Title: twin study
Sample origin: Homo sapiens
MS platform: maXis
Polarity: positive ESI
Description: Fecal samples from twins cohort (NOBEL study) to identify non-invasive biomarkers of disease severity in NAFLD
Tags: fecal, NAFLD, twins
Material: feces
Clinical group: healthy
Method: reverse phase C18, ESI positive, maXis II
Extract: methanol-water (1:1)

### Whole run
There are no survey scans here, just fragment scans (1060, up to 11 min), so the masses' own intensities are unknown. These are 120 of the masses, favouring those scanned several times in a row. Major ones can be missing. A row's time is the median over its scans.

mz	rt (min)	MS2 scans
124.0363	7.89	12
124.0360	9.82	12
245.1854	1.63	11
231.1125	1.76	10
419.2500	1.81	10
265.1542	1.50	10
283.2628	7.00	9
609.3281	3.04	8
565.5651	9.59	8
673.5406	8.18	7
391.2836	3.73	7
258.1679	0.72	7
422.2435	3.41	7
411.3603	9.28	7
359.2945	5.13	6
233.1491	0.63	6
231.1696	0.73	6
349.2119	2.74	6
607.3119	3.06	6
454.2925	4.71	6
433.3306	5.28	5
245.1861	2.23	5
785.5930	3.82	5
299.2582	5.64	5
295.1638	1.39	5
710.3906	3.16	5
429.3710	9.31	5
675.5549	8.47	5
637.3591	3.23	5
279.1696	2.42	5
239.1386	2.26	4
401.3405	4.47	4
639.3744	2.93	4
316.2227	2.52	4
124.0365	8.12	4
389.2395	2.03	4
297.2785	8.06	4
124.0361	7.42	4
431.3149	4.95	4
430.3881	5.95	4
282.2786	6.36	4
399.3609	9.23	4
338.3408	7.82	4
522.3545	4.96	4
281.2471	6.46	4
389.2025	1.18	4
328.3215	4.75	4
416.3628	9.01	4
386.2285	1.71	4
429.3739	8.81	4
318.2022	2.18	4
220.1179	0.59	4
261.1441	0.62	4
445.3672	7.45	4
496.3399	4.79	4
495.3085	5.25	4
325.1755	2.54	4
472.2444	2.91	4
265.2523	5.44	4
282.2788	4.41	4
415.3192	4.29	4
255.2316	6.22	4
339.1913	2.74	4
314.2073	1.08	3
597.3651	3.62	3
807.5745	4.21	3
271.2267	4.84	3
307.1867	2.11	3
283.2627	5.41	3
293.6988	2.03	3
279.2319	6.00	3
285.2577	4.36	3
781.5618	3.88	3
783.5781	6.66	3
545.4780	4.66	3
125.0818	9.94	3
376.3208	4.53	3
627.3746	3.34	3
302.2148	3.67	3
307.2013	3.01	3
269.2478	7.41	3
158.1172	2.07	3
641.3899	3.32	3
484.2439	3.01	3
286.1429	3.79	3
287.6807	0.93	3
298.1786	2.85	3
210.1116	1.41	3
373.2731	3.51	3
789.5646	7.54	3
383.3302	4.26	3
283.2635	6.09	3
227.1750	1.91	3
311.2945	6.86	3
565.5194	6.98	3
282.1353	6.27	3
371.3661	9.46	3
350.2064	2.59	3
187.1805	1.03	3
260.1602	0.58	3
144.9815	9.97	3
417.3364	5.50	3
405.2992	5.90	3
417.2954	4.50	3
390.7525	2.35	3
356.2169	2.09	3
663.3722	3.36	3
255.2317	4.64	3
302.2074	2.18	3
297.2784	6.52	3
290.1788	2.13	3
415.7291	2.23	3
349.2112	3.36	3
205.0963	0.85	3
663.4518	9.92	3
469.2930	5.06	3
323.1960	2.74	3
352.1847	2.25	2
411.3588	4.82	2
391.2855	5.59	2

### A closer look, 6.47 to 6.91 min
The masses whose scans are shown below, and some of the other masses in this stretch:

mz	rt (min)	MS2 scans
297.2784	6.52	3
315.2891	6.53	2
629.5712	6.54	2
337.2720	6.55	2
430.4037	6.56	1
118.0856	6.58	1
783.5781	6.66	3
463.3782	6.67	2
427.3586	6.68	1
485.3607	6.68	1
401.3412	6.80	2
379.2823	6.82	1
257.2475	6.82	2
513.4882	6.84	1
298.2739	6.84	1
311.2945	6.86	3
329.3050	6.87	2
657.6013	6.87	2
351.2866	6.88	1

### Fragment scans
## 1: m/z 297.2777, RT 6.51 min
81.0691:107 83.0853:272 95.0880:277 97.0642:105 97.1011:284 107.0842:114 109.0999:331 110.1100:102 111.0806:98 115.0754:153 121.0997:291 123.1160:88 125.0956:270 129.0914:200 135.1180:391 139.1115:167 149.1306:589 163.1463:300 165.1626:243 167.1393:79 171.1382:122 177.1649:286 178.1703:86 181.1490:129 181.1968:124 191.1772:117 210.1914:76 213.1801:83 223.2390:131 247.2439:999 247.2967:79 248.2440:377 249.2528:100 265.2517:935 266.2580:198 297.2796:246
The ion is C19H37O2+.

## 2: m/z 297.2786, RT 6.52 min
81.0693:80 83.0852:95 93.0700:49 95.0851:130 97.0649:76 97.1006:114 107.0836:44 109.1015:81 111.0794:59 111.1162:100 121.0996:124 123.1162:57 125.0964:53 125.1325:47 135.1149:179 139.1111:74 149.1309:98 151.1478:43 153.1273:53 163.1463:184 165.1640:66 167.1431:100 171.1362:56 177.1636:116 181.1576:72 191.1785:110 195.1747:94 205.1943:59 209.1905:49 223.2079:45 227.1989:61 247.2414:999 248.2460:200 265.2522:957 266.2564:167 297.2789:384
C19H37O2+; most likely C19H36O2 as [M+H]+. No structure assigned. Class: Fatty Acyls.
Peak assignments:
- m/z 297.2789 C19H37O2+ precursor
- m/z 265.2522 C18H33O+
- m/z 247.2414 C18H31+
- m/z 227.1989 C14H27O2+
- m/z 195.1747 C13H23O+
- m/z 181.1576 C12H21O+
- m/z 171.1362 C10H19O2+
- m/z 167.1431 C11H19O+
- m/z 165.1640 C12H21+
- m/z 153.1273 C10H17O+
- m/z 151.1478 C11H19+
- m/z 149.1309 C11H17+
- m/z 139.1111 C9H15O+
- m/z 125.1325 C9H17+
- m/z 125.0964 C8H13O+
- m/z 123.1162 C9H15+
- m/z 111.1162 C8H15+
- m/z 111.0794 C7H11O+
- m/z 109.1015 C8H13+
- m/z 97.1006 C7H13+
- m/z 97.0649 C6H9O+
- m/z 95.0851 C7H11+
- m/z 93.0700 C7H9+
- m/z 83.0852 C6H11+
- m/z 81.0693 C6H9+

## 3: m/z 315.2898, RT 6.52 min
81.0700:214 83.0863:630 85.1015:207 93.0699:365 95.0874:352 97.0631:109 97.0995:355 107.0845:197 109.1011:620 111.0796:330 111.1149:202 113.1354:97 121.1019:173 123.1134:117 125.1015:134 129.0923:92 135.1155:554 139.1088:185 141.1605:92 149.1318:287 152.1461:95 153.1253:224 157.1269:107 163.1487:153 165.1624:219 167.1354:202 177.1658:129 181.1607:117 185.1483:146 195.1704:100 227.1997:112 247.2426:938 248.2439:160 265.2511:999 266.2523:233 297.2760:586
C19H39O3+; most likely C19H38O3 as [M+H]+. No structure assigned. Class: Fatty Acyls.
Peak assignments:
- m/z 297.2760 C19H37O2+
- m/z 265.2511 C18H33O+
- m/z 227.1997 C14H27O2+
- m/z 165.1624 C12H21+
- m/z 149.1318 C11H17+
- m/z 135.1155 C10H15+
- m/z 111.0796 C7H11O+
- m/z 109.1011 C8H13+
- m/z 107.0845 C8H11+
- m/z 93.0699 C7H9+
- m/z 85.1015 C6H13+
- m/z 81.0700 C6H9+

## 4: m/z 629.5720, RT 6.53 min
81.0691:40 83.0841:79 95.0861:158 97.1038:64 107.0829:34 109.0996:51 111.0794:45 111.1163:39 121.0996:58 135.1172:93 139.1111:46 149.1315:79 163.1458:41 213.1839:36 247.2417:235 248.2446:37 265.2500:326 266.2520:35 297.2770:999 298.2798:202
Appears at about the same time as scan 3, and together they fit one molecule, C19H38O3, as [M+H]+ there and [2M+H]+ here. So this ion is probably C38H77O6+.
Peak assignments:
- m/z 297.2770 C19H37O2+
- m/z 265.2500 C18H33O+
- m/z 247.2417 C18H31+
- m/z 149.1315 C11H17+
- m/z 139.1111 C9H15O+
- m/z 135.1172 C10H15+
- m/z 111.0794 C7H11O+
- m/z 95.0861 C7H11+
- m/z 81.0691 C6H9+

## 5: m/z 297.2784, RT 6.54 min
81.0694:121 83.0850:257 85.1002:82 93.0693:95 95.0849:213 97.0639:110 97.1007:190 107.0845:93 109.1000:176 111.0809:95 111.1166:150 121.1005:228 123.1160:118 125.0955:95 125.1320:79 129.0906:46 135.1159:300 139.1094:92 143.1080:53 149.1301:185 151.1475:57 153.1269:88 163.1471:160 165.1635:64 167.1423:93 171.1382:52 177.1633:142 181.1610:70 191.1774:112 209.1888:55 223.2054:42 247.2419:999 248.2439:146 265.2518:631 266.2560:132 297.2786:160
Elutes with scan 3, and together they fit one molecule, C19H38O3, as [M+H]+ there and [M+H-H2O]+ here. The ion is then C19H37O2+.
Peak assignments:
- m/z 297.2786 C19H37O2+ precursor
- m/z 265.2518 C18H33O+
- m/z 247.2419 C18H31+
- m/z 223.2054 C15H27O+
- m/z 209.1888 C14H25O+
- m/z 171.1382 C10H19O2+
- m/z 167.1423 C11H19O+
- m/z 165.1635 C12H21+
- m/z 163.1471 C12H19+
- m/z 153.1269 C10H17O+
- m/z 151.1475 C11H19+
- m/z 135.1159 C10H15+
- m/z 129.0906 C7H13O2+
- m/z 125.1320 C9H17+
- m/z 125.0955 C8H13O+
- m/z 123.1160 C9H15+
- m/z 121.1005 C9H13+
- m/z 111.1166 C8H15+
- m/z 111.0809 C7H11O+
- m/z 109.1000 C8H13+
- m/z 107.0845 C8H11+
- m/z 97.1007 C7H13+
- m/z 97.0639 C6H9O+
- m/z 95.0849 C7H11+
- m/z 93.0693 C7H9+
- m/z 85.1002 C6H13+
- m/z 83.0850 C6H11+
- m/z 81.0694 C6H9+

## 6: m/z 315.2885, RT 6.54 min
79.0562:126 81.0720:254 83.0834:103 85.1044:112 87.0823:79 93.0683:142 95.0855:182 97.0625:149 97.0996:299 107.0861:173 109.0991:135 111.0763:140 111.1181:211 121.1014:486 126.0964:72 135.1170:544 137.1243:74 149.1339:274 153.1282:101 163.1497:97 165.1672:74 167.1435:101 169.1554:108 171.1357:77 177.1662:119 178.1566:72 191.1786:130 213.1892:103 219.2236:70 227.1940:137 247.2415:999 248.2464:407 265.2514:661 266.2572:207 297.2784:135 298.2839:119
The ion is C19H39O3+. This ion alone may not settle the call.

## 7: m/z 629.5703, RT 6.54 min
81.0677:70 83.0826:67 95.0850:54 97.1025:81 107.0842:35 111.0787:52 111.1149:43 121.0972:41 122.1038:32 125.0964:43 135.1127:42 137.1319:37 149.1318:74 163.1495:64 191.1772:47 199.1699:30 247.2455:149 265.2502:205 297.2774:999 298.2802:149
Comes out with scan 3, and the two masses fit one molecule, C19H38O3, as [M+H]+ there and [2M+H]+ here. The ion is then C38H77O6+.
Peak assignments:
- m/z 297.2774 C19H37O2+
- m/z 265.2502 C18H33O+
- m/z 149.1318 C11H17+
- m/z 125.0964 C8H13O+
- m/z 95.0850 C7H11+

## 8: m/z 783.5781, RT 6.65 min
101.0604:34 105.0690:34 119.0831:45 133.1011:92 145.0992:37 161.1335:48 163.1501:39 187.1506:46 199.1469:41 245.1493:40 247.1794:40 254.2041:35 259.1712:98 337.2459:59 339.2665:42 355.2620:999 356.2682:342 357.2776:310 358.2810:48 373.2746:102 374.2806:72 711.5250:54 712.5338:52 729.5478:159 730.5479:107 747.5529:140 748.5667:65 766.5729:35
[M+H]+ of C48H78O8; a weak lead is CC(CCC(=O)O)C1CCC2C3C(O)CC4CC(OC(=O)CCC(C)C5CCC6C7C(O)CC8CC(O)CCC8(C)C7CC(O)C56C)CCC4(C)C3CCC12C or something close to it.
Ranked candidates for C48H78O8 [M+H]+:
- CC(CCC(=O)O)C1CCC2C3C(O)CC4CC(OC(=O)CCC(C)C5CCC6C7C(O)CC8CC(O)CCC8(C)C7CC(O)C56C)CCC4(C)C3CCC12C, p=27%
- CC(CCC(=O)OC1CCC2(C)C(C1)CC(O)C1C2CC(O)C2(C)C(C(C)CCC(=O)O)CCC12)C1CCC2C3CCC4CC(O)CCC4(C)C3CC(O)C12C, p=12%
- CC(CCC(=O)OC1CCC2(C)C(C1)CC(O)C1C2CC(O)C2(C)C(C(C)CCC(=O)O)CCC12)C1CCC2C3C(O)CC4CC(O)CCC4(C)C3CCC12C, p=7%
- something else, p=54%
Peak assignments:
- m/z 747.5529 C48H75O6+
- m/z 730.5479 C48H74O5+•
- m/z 357.2776 C24H37O2+
- m/z 355.2620 C24H35O2+
- m/z 339.2665 C24H35O+
- m/z 199.1469 C15H19+
- m/z 133.1011 C10H13+

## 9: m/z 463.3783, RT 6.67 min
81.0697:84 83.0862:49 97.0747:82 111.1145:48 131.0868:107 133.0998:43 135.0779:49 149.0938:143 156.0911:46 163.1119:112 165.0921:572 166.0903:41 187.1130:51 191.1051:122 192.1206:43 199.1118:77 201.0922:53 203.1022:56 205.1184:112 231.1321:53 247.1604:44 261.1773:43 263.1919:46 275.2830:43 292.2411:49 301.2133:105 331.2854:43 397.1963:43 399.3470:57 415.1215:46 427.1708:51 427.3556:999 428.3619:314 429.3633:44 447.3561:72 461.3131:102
The ion is C29H51O4+. A better scan would help confirm this.

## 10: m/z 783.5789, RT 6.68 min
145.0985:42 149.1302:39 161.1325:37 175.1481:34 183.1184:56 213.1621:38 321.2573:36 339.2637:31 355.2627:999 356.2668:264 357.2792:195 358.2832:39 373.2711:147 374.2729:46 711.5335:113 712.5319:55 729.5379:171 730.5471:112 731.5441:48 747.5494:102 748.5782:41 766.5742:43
[M+H]+ of C48H78O8; a weak lead is CC(CCC(=O)O)C1CCC2C3C(O)CC4CC(OC(=O)CCC(C)C5CCC6C7C(O)CC8CC(O)CCC8(C)C7CC(O)C56C)CCC4(C)C3CCC12C or something close to it.
Ranked candidates for C48H78O8 [M+H]+:
- CC(CCC(=O)O)C1CCC2C3C(O)CC4CC(OC(=O)CCC(C)C5CCC6C7C(O)CC8CC(O)CCC8(C)C7CC(O)C56C)CCC4(C)C3CCC12C, p=27%
- CC(CCC(=O)OC1CCC2(C)C(C1)CC(O)C1C2CC(O)C2(C)C(C(C)CCC(=O)O)CCC12)C1CCC2C3CCC4CC(O)CCC4(C)C3CC(O)C12C, p=12%
- CC(CCC(=O)OC1CCC2(C)C(C1)CC(O)C1C2CC(O)C2(C)C(C(C)CCC(=O)O)CCC12)C1CCC2C3C(O)CC4CC(O)CCC4(C)C3CCC12C, p=7%
- something else, p=54%
Peak assignments:
- m/z 747.5494 C48H75O6+
- m/z 730.5471 C48H74O5+•
- m/z 729.5379 C48H73O5+
- m/z 711.5335 C48H71O4+
- m/z 373.2711 C24H37O3+
- m/z 357.2792 C24H37O2+
- m/z 355.2627 C24H35O2+

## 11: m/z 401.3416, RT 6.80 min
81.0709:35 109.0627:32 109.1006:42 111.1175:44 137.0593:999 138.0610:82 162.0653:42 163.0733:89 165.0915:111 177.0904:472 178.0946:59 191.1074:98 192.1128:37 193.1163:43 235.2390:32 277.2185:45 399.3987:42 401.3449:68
C27H45O2+; most likely C27H44O2 as [M+H]+. No structure assigned. A better scan would help confirm this.
Ranked candidates for C27H44O2 [M+H]+:
- CC(=CCCC(C)CCCC1(C)CCc2cc(O)cc(C)c2O1)CCCC(C)C, p=16%
- 2,8-dimethyl-2-(4,8,12-trimethyltridecyl)chromen-6-ol, Cc1cc(O)cc2c1OC(C)(CCCC(C)CCCC(C)CCCC(C)C)C=C2, p=16%
- CC(=CCCC1(C)CCc2cc(O)cc(C)c2O1)CCCC(C)CCCC(C)C, p=8%
- CC(C)=CCCC(C)CCCC(C)CCCC1(C)CCc2cc(O)cc(C)c2O1, p=5%
- 2,8-dimethyl-2-(2,8,12-trimethyltridecyl)chromen-6-ol, Cc1cc(O)cc2c1OC(C)(CC(C)CCCCCC(C)CCCC(C)C)C=C2, p=4%
- something else, p=51%
Peak assignments:
- m/z 177.0904 C11H13O2+
- m/z 137.0593 C8H9O2+
- m/z 109.1006 C8H13+

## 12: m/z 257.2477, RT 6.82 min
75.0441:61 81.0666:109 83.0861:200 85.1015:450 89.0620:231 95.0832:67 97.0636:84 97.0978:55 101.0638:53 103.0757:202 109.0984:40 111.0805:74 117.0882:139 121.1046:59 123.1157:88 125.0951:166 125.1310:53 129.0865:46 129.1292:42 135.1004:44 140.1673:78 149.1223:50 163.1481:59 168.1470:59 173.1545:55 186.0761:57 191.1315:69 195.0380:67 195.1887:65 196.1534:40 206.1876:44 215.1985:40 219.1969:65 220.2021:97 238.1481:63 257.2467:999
The ion is C16H33O2+.

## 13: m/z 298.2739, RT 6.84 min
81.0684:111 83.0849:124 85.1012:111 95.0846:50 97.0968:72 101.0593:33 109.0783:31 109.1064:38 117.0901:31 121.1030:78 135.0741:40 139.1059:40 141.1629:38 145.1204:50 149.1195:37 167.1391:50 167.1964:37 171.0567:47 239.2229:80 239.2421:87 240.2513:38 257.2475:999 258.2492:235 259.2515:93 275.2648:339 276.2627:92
The ion is C18H36NO2+.
Peak assignments:
- m/z 257.2475 C16H33O2+
- m/z 95.0846 C7H11+
- m/z 85.1012 C6H13+
- m/z 83.0849 C6H11+

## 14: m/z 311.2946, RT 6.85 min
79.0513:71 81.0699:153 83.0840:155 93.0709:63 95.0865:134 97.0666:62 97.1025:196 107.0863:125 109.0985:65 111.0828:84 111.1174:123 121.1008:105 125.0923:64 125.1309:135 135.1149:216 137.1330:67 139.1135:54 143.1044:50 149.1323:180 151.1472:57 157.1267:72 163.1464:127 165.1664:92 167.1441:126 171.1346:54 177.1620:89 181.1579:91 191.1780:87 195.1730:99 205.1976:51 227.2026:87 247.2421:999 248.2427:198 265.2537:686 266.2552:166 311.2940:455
The ion is C20H39O2+. A better scan would help confirm this.

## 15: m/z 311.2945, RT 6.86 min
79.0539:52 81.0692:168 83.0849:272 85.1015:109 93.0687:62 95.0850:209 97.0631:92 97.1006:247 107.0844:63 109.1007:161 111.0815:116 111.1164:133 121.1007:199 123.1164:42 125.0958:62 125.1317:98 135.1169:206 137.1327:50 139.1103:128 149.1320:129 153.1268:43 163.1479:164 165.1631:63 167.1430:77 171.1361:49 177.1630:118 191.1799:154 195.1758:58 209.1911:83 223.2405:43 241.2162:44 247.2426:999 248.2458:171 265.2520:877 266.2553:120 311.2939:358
The ion is C20H39O2+. Class: Fatty Acyls.
Peak assignments:
- m/z 311.2939 C20H39O2+ precursor
- m/z 265.2520 C18H33O+
- m/z 241.2162 C15H29O2+
- m/z 223.2405 C16H31+
- m/z 171.1361 C10H19O2+
- m/z 167.1430 C11H19O+
- m/z 165.1631 C12H21+
- m/z 163.1479 C12H19+
- m/z 153.1268 C10H17O+
- m/z 149.1320 C11H17+
- m/z 139.1103 C9H15O+
- m/z 137.1327 C10H17+
- m/z 135.1169 C10H15+
- m/z 125.1317 C9H17+
- m/z 125.0958 C8H13O+
- m/z 123.1164 C9H15+
- m/z 121.1007 C9H13+
- m/z 111.1164 C8H15+
- m/z 109.1007 C8H13+
- m/z 107.0844 C8H11+
- m/z 97.1006 C7H13+
- m/z 95.0850 C7H11+
- m/z 93.0687 C7H9+
- m/z 85.1015 C6H13+
- m/z 83.0849 C6H11+
- m/z 81.0692 C6H9+
- m/z 79.0539 C6H7+

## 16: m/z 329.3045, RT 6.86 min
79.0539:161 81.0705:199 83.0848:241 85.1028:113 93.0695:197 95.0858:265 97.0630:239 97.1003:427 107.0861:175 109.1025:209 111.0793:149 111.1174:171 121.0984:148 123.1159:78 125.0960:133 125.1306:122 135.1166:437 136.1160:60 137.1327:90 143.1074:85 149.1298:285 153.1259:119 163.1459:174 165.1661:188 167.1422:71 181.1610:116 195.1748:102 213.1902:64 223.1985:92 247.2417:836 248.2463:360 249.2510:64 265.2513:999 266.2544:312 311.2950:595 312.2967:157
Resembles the [M+H]+ spectrum of MG 18:1 (m/z 357.2999); the precursor differs by -CO. That gives C20H40O3 ([M+H]+). The link is tentative.
Peak assignments:
- m/z 311.2950 C20H39O2+
- m/z 265.2513 C18H33O+
- m/z 247.2417 C18H31+
- m/z 167.1422 C11H19O+
- m/z 153.1259 C10H17O+
- m/z 137.1327 C10H17+
- m/z 135.1166 C10H15+
- m/z 125.0960 C8H13O+
- m/z 123.1159 C9H15+
- m/z 111.0793 C7H11O+
- m/z 107.0861 C8H11+
- m/z 97.1003 C7H13+
- m/z 95.0858 C7H11+
- m/z 93.0695 C7H9+
- m/z 83.0848 C6H11+
- m/z 81.0705 C6H9+

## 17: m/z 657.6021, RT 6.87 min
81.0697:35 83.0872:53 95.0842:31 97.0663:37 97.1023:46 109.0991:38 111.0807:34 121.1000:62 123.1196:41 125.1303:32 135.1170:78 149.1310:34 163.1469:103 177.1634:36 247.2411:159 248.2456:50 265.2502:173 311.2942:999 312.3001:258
The ion is C40H81O6+. Class: Fatty Acyls.
Peak assignments:
- m/z 311.2942 C20H39O2+
- m/z 265.2502 C18H33O+
- m/z 247.2411 C18H31+
- m/z 163.1469 C12H19+
- m/z 135.1170 C10H15+
- m/z 121.1000 C9H13+

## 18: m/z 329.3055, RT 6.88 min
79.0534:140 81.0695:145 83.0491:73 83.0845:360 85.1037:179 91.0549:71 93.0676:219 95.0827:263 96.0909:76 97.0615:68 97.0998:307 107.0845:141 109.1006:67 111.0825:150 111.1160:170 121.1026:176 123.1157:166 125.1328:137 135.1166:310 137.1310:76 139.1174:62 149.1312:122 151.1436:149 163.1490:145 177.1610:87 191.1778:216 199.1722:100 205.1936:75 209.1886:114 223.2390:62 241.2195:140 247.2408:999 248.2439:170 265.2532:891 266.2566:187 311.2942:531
The ion is C20H41O3+. A better scan would help confirm this.
Peak assignments:
- m/z 311.2942 C20H39O2+
- m/z 247.2408 C18H31+
- m/z 149.1312 C11H17+
- m/z 137.1310 C10H17+
- m/z 135.1166 C10H15+
- m/z 125.1328 C9H17+
- m/z 123.1157 C9H15+
- m/z 111.1160 C8H15+
- m/z 109.1006 C8H13+
- m/z 107.0845 C8H11+
- m/z 97.0998 C7H13+
- m/z 83.0845 C6H11+
- m/z 83.0491 C5H7O+
- m/z 81.0695 C6H9+
- m/z 79.0534 C6H7+

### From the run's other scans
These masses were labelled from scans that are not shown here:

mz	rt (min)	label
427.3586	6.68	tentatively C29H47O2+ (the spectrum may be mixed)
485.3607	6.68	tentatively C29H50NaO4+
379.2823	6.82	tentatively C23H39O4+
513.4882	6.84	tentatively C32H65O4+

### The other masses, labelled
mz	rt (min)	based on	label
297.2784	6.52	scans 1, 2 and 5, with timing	probably [M+H-H2O]+ of the molecule that gives 315.2891 (C19H38O3)
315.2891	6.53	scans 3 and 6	probably C19H38O3 [M+H]+
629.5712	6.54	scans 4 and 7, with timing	probably [2M+H]+ of the molecule that gives 315.2891 (C19H38O3)
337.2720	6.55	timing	probably [M+Na]+ of the molecule that gives 315.2891 (C19H38O3)
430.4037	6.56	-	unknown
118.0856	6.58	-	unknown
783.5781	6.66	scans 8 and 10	tentatively CC(CCC(=O)O)C1CCC2C3C(O)CC4CC(OC(=O)CCC(C)C5CCC6C7C(O)CC8CC(O)CCC8(C)C7CC(O)C56C)CCC4(C)C3CCC12C or an isomer, C48H78O8 [M+H]+
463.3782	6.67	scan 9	probably C29H51O4+
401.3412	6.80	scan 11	probably C27H44O2 [M+H]+
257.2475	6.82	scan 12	probably C16H33O2+
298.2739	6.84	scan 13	C18H36NO2+
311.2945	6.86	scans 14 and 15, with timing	probably [M+H-H2O]+ of the molecule that gives 329.3050 (C20H40O3)
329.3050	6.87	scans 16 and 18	probably C20H40O3 [M+H]+
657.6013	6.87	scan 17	C40H81O6+
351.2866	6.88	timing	probably [M+Na]+ of the molecule that gives 329.3050 (C20H40O3)

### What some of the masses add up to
- At 6.53 min, 4 masses probably come from one molecule, C19H38O3: 315.2891 [M+H]+, 337.2720 [M+Na]+, 297.2784 [M+H-H2O]+ and 629.5712 [2M+H]+.
- At 6.87 min, 3 masses probably come from one molecule, C20H40O3: 329.3050 [M+H]+, 351.2866 [M+Na]+ and 311.2945 [M+H-H2O]+.